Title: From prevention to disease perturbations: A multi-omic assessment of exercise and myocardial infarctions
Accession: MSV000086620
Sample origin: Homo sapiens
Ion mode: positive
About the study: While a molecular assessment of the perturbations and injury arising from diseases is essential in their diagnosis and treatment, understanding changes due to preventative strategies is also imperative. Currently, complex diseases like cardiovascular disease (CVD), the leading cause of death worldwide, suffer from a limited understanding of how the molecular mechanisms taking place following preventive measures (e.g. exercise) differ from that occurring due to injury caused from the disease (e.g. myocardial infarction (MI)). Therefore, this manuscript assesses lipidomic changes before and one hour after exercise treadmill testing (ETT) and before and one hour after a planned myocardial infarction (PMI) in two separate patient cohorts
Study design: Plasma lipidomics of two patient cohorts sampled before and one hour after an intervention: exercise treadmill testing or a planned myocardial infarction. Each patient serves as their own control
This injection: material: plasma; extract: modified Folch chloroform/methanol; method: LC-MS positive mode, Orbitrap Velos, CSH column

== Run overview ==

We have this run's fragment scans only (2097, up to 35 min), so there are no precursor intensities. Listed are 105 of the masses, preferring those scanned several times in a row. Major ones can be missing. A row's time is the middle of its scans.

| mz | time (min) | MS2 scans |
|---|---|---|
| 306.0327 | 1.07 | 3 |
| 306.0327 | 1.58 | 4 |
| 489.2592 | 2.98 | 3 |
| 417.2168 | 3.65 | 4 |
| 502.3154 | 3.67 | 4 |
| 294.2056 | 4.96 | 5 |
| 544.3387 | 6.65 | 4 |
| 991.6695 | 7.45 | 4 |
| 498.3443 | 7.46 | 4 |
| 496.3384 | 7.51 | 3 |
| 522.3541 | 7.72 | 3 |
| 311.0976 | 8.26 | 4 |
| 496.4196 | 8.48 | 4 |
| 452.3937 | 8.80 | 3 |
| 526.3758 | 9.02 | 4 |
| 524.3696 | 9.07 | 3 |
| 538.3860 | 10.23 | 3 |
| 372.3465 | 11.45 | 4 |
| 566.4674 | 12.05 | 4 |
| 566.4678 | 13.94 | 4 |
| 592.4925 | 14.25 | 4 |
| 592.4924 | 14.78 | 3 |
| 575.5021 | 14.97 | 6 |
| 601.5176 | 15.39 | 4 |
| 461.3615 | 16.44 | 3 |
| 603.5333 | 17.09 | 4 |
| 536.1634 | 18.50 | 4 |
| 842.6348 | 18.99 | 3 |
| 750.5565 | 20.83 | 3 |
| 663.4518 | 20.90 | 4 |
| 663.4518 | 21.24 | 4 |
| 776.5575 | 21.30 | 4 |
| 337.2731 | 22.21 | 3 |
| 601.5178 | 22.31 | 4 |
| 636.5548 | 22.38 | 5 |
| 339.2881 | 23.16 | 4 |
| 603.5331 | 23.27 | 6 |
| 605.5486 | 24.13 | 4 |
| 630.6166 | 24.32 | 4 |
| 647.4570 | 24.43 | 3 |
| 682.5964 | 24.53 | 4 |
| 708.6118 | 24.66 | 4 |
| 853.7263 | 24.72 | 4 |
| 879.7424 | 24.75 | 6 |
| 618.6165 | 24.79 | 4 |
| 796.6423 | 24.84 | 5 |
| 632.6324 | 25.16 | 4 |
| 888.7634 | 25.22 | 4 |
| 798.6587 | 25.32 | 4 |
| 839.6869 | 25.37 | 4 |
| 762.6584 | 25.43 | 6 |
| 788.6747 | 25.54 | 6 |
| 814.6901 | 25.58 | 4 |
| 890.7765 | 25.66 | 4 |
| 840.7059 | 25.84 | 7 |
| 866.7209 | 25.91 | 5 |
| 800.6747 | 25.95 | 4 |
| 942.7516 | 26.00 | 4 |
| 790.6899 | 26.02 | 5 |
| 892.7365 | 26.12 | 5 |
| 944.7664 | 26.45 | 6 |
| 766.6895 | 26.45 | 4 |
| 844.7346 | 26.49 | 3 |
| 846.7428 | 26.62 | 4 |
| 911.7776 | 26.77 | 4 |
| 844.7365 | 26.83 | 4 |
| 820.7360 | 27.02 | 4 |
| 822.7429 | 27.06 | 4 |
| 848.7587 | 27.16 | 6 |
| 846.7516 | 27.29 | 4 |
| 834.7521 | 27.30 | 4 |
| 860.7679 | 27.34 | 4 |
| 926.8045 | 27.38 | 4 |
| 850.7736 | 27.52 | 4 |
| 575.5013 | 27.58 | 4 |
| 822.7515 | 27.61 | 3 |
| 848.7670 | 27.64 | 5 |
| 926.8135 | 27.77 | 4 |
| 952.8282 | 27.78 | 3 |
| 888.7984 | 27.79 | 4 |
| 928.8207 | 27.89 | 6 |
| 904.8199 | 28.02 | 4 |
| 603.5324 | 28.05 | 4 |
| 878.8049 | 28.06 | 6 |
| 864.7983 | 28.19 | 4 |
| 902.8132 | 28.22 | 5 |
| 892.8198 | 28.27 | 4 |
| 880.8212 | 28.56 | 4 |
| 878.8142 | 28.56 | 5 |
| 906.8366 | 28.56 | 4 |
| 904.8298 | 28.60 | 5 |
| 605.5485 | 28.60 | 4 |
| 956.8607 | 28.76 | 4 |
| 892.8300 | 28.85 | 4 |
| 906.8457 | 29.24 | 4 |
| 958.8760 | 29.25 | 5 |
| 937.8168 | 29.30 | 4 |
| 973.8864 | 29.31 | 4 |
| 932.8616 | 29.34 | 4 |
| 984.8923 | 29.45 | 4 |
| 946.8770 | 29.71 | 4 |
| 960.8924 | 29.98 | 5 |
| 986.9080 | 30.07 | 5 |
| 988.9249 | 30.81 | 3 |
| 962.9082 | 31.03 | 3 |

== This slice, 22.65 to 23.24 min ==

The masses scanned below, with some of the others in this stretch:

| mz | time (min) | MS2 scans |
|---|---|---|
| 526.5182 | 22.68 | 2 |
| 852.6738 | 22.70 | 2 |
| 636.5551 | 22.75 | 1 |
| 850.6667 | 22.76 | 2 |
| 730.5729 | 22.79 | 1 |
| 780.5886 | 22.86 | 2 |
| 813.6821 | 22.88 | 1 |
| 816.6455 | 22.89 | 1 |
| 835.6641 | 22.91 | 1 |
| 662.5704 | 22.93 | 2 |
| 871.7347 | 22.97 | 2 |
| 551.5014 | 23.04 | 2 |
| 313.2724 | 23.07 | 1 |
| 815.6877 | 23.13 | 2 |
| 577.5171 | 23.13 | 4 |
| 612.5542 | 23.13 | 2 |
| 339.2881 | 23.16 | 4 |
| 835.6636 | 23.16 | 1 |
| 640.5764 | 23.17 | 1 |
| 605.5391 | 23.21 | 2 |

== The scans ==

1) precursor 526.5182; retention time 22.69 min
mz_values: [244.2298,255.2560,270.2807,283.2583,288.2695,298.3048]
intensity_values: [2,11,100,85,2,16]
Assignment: Ion formula C33H68NO3+; adduct and structure open. A better scan would help confirm this.

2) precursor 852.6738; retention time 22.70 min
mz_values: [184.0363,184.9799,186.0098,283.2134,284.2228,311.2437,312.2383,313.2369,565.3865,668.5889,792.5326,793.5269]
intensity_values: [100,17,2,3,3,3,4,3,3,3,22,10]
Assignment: A weak lead: PC O-42:5, C50H92NO7P, [M+H]+. The selected precursor is its M+2 isotope peak. Confidence 0.56.

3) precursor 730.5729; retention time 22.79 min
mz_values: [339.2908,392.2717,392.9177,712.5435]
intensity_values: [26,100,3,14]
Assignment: Best ion formula, uncertain: C41H81NO7P+. A better scan would help confirm this. Confidence 0.85.
Fragment ions: 339.2908: C24H37N+•

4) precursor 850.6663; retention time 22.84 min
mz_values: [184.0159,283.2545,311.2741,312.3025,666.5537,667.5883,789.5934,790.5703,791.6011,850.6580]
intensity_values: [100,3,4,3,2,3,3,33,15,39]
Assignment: Probably PC O-42:5, C50H92NO7P, as [M+H]+. A better scan would help confirm this. Confidence 0.75.
Fragment ions: 850.6580: C50H93NO7P+ (precursor) | 184.0159: C7H7NO3P+

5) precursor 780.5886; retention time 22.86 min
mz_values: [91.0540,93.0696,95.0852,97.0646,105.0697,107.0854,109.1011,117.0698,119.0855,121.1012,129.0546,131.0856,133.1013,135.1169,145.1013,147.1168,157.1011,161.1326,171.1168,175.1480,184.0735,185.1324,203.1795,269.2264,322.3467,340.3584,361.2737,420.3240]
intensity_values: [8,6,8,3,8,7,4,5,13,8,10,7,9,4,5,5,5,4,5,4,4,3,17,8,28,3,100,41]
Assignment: Ion formula C45H83NO7P+; adduct and structure open. Confidence 1.00. Class: Glycerophospholipids.
Fragment ions: 361.2737: C23H37O3+ | 322.3467: C22H44N+ | 269.2264: C20H29+ | 203.1795: C15H23+ | 171.1168: C13H15+ | 157.1011: C12H13+ | 147.1168: C11H15+ | 145.1013: C11H13+ | 135.1169: C10H15+ | 133.1013: C10H13+ | 131.0856: C10H11+ | 129.0546: C6H9O3+ | 121.1012: C9H13+ | 119.0855: C9H11+ | 117.0698: C9H9+ | 109.1011: C8H13+ | 107.0854: C8H11+ | 105.0697: C8H9+ | 95.0852: C7H11+ | 93.0696: C7H9+ | 91.0540: C7H7+

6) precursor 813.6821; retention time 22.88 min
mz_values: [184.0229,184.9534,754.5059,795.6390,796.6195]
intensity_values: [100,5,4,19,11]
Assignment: Ion formula C47H94N2O6P+; adduct and structure open. A better scan would help confirm this.

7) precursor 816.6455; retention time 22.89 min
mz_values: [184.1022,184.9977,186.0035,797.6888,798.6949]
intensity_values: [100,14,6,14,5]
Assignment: Best ion formula, uncertain: C46H91NO8P+.

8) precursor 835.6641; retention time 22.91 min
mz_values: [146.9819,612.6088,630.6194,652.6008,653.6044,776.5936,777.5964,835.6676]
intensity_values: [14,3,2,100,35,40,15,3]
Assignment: C47H93N2NaO6P+; most likely C47H93N2O6P as [M+Na]+. No structure assigned. Confidence 0.94.
Fragment ions: 835.6676: C47H93N2NaO6P+ (precursor) | 776.5936: C44H84NNaO6P+ loss of C3H9N | 146.9819: C2H5NaO4P+

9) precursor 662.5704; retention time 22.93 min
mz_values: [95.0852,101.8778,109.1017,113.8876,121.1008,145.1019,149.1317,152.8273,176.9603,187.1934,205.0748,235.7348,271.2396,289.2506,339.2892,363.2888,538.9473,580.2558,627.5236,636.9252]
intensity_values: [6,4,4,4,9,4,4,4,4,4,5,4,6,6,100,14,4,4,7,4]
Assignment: C41H76NO5+; most likely C41H72O5 as [M+NH4]+. No structure assigned. Confidence 0.95.
Fragment ions: 363.2888: C23H39O3+ | 339.2892: C21H39O3+ | 149.1317: C11H17+ | 121.1008: C9H13+ | 109.1017: C8H13+ | 95.0852: C7H11+

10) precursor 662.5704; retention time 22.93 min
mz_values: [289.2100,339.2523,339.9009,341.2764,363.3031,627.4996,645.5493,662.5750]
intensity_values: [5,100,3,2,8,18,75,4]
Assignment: C41H76NO5+; most likely C41H72O5 as [M+NH4]+. No structure assigned. Confidence 0.93. Class: Glycerolipids. A better scan would help confirm this.
Fragment ions: 662.5750: C41H76NO5+ (precursor) | 363.3031: C27H39+ | 339.2523: C20H35O4+

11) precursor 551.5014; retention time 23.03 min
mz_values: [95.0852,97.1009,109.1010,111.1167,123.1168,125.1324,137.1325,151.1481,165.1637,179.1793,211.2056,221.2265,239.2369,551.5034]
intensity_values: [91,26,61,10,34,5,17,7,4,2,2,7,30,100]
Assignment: Ion formula C35H67O4+; adduct and structure open. Confidence 1.00. Class: Glycerolipids.
Fragment ions: 551.5034: C35H67O4+ (precursor) | 239.2369: C16H31O+ | 221.2265: C16H29+ | 165.1637: C12H21+ | 151.1481: C11H19+ | 137.1325: C10H17+ | 125.1324: C9H17+ | 123.1168: C9H15+ | 111.1167: C8H15+ | 109.1010: C8H13+ | 97.1009: C7H13+ | 95.0852: C7H11+

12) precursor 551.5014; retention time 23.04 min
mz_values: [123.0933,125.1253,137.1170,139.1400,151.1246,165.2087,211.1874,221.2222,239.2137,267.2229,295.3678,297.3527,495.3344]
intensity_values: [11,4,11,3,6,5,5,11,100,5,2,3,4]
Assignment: Ion formula C35H67O4+; adduct and structure open. A better scan would help confirm this. Some main peaks are unassigned, so the spectrum may be mixed.

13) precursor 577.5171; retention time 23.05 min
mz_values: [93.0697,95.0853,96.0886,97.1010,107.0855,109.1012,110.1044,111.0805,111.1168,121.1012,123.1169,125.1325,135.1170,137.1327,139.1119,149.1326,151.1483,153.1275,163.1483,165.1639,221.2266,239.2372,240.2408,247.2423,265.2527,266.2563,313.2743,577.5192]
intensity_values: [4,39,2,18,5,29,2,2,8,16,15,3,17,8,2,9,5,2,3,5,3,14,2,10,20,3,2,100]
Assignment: Ion formula C37H69O4+; adduct and structure open. Confidence 1.00.
Fragment ions: 577.5192: C37H69O4+ (precursor) | 313.2743: C19H37O3+ | 265.2527: C18H33O+ | 247.2423: C18H31+ | 239.2372: C16H31O+ | 221.2266: C16H29+ | 165.1639: C12H21+ | 163.1483: C12H19+ | 153.1275: C10H17O+ | 151.1483: C11H19+ | 149.1326: C11H17+ | 139.1119: C9H15O+ | 137.1327: C10H17+ | 135.1170: C10H15+ | 125.1325: C9H17+ | 123.1169: C9H15+ | 121.1012: C9H13+ | 111.1168: C8H15+ | 111.0805: C7H11O+ | 109.1012: C8H13+ | 107.0855: C8H11+ | 97.1010: C7H13+ | 95.0853: C7H11+ | 93.0697: C7H9+

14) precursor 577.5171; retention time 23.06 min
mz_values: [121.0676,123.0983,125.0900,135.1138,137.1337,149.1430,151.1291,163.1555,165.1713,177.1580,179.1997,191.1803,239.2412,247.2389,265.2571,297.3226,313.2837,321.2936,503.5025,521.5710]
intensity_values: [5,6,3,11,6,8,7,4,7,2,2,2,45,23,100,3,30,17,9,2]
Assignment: Best ion formula, uncertain: C37H69O4+. A better scan would help confirm this. Some main peaks are unassigned, so the spectrum may be mixed.

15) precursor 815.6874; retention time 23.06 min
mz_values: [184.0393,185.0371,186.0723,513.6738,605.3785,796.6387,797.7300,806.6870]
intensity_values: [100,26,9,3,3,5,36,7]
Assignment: Best ion formula, uncertain: C47H94N2O6P+. The selected precursor is its M+2 isotope peak. Confidence 0.51.

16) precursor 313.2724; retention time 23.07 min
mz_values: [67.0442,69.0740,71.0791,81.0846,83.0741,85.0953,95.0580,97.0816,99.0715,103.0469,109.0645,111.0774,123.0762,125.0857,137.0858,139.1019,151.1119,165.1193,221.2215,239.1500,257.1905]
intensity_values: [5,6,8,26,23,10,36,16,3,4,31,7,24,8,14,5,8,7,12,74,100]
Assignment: Best ion formula, uncertain: C19H37O3+. A better scan would help confirm this. Some main peaks are unassigned, so the spectrum may be mixed.

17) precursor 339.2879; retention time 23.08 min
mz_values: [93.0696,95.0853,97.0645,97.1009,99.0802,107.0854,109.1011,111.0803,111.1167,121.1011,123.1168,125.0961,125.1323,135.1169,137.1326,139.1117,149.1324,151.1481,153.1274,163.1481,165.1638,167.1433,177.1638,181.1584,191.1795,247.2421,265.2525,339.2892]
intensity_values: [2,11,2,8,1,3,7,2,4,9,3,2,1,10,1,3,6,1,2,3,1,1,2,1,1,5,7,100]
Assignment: C21H39O3+; most likely C21H40O4 as [M+H-H2O]+. No structure assigned. Confidence 0.84.
Fragment ions: 339.2892: C21H39O3+ (precursor) | 265.2525: C18H33O+ loss of C3H6O2 | 247.2421: C18H31+ loss of C3H8O3 | 191.1795: C14H23+ | 181.1584: C12H21O+ | 177.1638: C13H21+ | 167.1433: C11H19O+ | 165.1638: C12H21+ | 163.1481: C12H19+ | 153.1274: C10H17O+ | 151.1481: C11H19+ | 149.1324: C11H17+ | 139.1117: C9H15O+ | 137.1326: C10H17+ | 135.1169: C10H15+ | 125.1323: C9H17+ | 125.0961: C8H13O+ | 123.1168: C9H15+ | 121.1011: C9H13+ | 111.1167: C8H15+ | 111.0803: C7H11O+ | 109.1011: C8H13+ | 107.0854: C8H11+ | 99.0802: C6H11O+ | 97.1009: C7H13+ | 97.0645: C6H9O+ | 95.0853: C7H11+ | 93.0696: C7H9+

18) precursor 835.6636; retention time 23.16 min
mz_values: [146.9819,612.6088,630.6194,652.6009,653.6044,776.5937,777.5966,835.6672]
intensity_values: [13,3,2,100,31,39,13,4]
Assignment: C47H93N2NaO6P+; most likely C47H93N2O6P as [M+Na]+. No structure assigned. Confidence 0.95.
Fragment ions: 835.6672: C47H93N2NaO6P+ (precursor) | 776.5937: C44H84NNaO6P+ loss of C3H9N | 146.9819: C2H5NaO4P+

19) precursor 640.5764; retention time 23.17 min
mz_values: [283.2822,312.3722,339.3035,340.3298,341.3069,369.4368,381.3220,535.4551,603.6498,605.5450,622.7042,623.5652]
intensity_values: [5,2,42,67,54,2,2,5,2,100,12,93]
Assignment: Best ion formula, uncertain: C39H76NO5+. The selected precursor is its M+2 isotope peak.

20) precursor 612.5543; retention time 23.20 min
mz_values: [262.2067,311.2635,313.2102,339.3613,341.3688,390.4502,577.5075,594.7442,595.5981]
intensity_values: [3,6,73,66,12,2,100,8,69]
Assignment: Best ion formula, uncertain: C37H74NO5+.

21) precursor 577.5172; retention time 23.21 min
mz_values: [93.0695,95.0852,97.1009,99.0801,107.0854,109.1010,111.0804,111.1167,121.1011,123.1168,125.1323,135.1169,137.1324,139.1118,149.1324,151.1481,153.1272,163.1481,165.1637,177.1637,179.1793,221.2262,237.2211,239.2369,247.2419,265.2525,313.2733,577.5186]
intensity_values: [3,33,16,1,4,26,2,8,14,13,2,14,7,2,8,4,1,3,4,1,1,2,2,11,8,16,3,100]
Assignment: Ion formula C37H69O4+; adduct and structure open. Confidence 1.00.
Fragment ions: 577.5186: C37H69O4+ (precursor) | 313.2733: C19H37O3+ | 265.2525: C18H33O+ | 247.2419: C18H31+ | 239.2369: C16H31O+ | 237.2211: C16H29O+ | 221.2262: C16H29+ | 177.1637: C13H21+ | 165.1637: C12H21+ | 163.1481: C12H19+ | 151.1481: C11H19+ | 149.1324: C11H17+ | 139.1118: C9H15O+ | 137.1324: C10H17+ | 135.1169: C10H15+ | 125.1323: C9H17+ | 123.1168: C9H15+ | 121.1011: C9H13+ | 111.1167: C8H15+ | 111.0804: C7H11O+ | 109.1010: C8H13+ | 107.0854: C8H11+ | 97.1009: C7H13+ | 95.0852: C7H11+ | 93.0695: C7H9+

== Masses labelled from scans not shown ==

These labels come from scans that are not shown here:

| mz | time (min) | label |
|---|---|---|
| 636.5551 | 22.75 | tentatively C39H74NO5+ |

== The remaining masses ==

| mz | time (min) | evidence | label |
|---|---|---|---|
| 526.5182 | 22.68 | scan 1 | probably C33H68NO3+ |
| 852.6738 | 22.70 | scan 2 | perhaps an isotope peak of C50H93NO7P+ |
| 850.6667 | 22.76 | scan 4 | likely PC O-42:5, C50H92NO7P [M+H]+ |
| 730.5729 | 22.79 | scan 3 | tentatively C41H81NO7P+ |
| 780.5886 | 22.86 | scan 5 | C45H83NO7P+ |
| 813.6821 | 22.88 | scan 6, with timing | probably [M+H]+ of the molecule that gives 835.6641 (C47H93N2O6P) |
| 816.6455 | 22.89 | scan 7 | tentatively C46H91NO8P+ |
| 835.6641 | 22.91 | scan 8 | probably C47H93N2O6P [M+Na]+ |
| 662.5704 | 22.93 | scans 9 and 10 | probably C41H72O5 [M+NH4]+ |
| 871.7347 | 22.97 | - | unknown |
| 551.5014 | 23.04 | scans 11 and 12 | C35H67O4+ |
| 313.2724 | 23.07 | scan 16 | tentatively C19H37O3+ (the spectrum may be mixed) |
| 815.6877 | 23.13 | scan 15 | perhaps an isotope peak of C47H94N2O6P+ |
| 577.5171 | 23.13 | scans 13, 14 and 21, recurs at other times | C37H69O4+ (perhaps background, or a peak's tail) |
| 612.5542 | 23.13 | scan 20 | tentatively C37H74NO5+ |
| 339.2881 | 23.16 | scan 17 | probably C21H40O4 [M+H-H2O]+ |
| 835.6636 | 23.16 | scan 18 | probably C47H93N2O6P [M+Na]+ |
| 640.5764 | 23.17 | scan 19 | perhaps an isotope peak of C39H76NO5+ |
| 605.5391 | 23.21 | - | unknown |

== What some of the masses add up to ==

- At 22.91 min, 2 masses probably come from one molecule, C47H93N2O6P: 835.6641 [M+Na]+ and 813.6821 [M+H]+.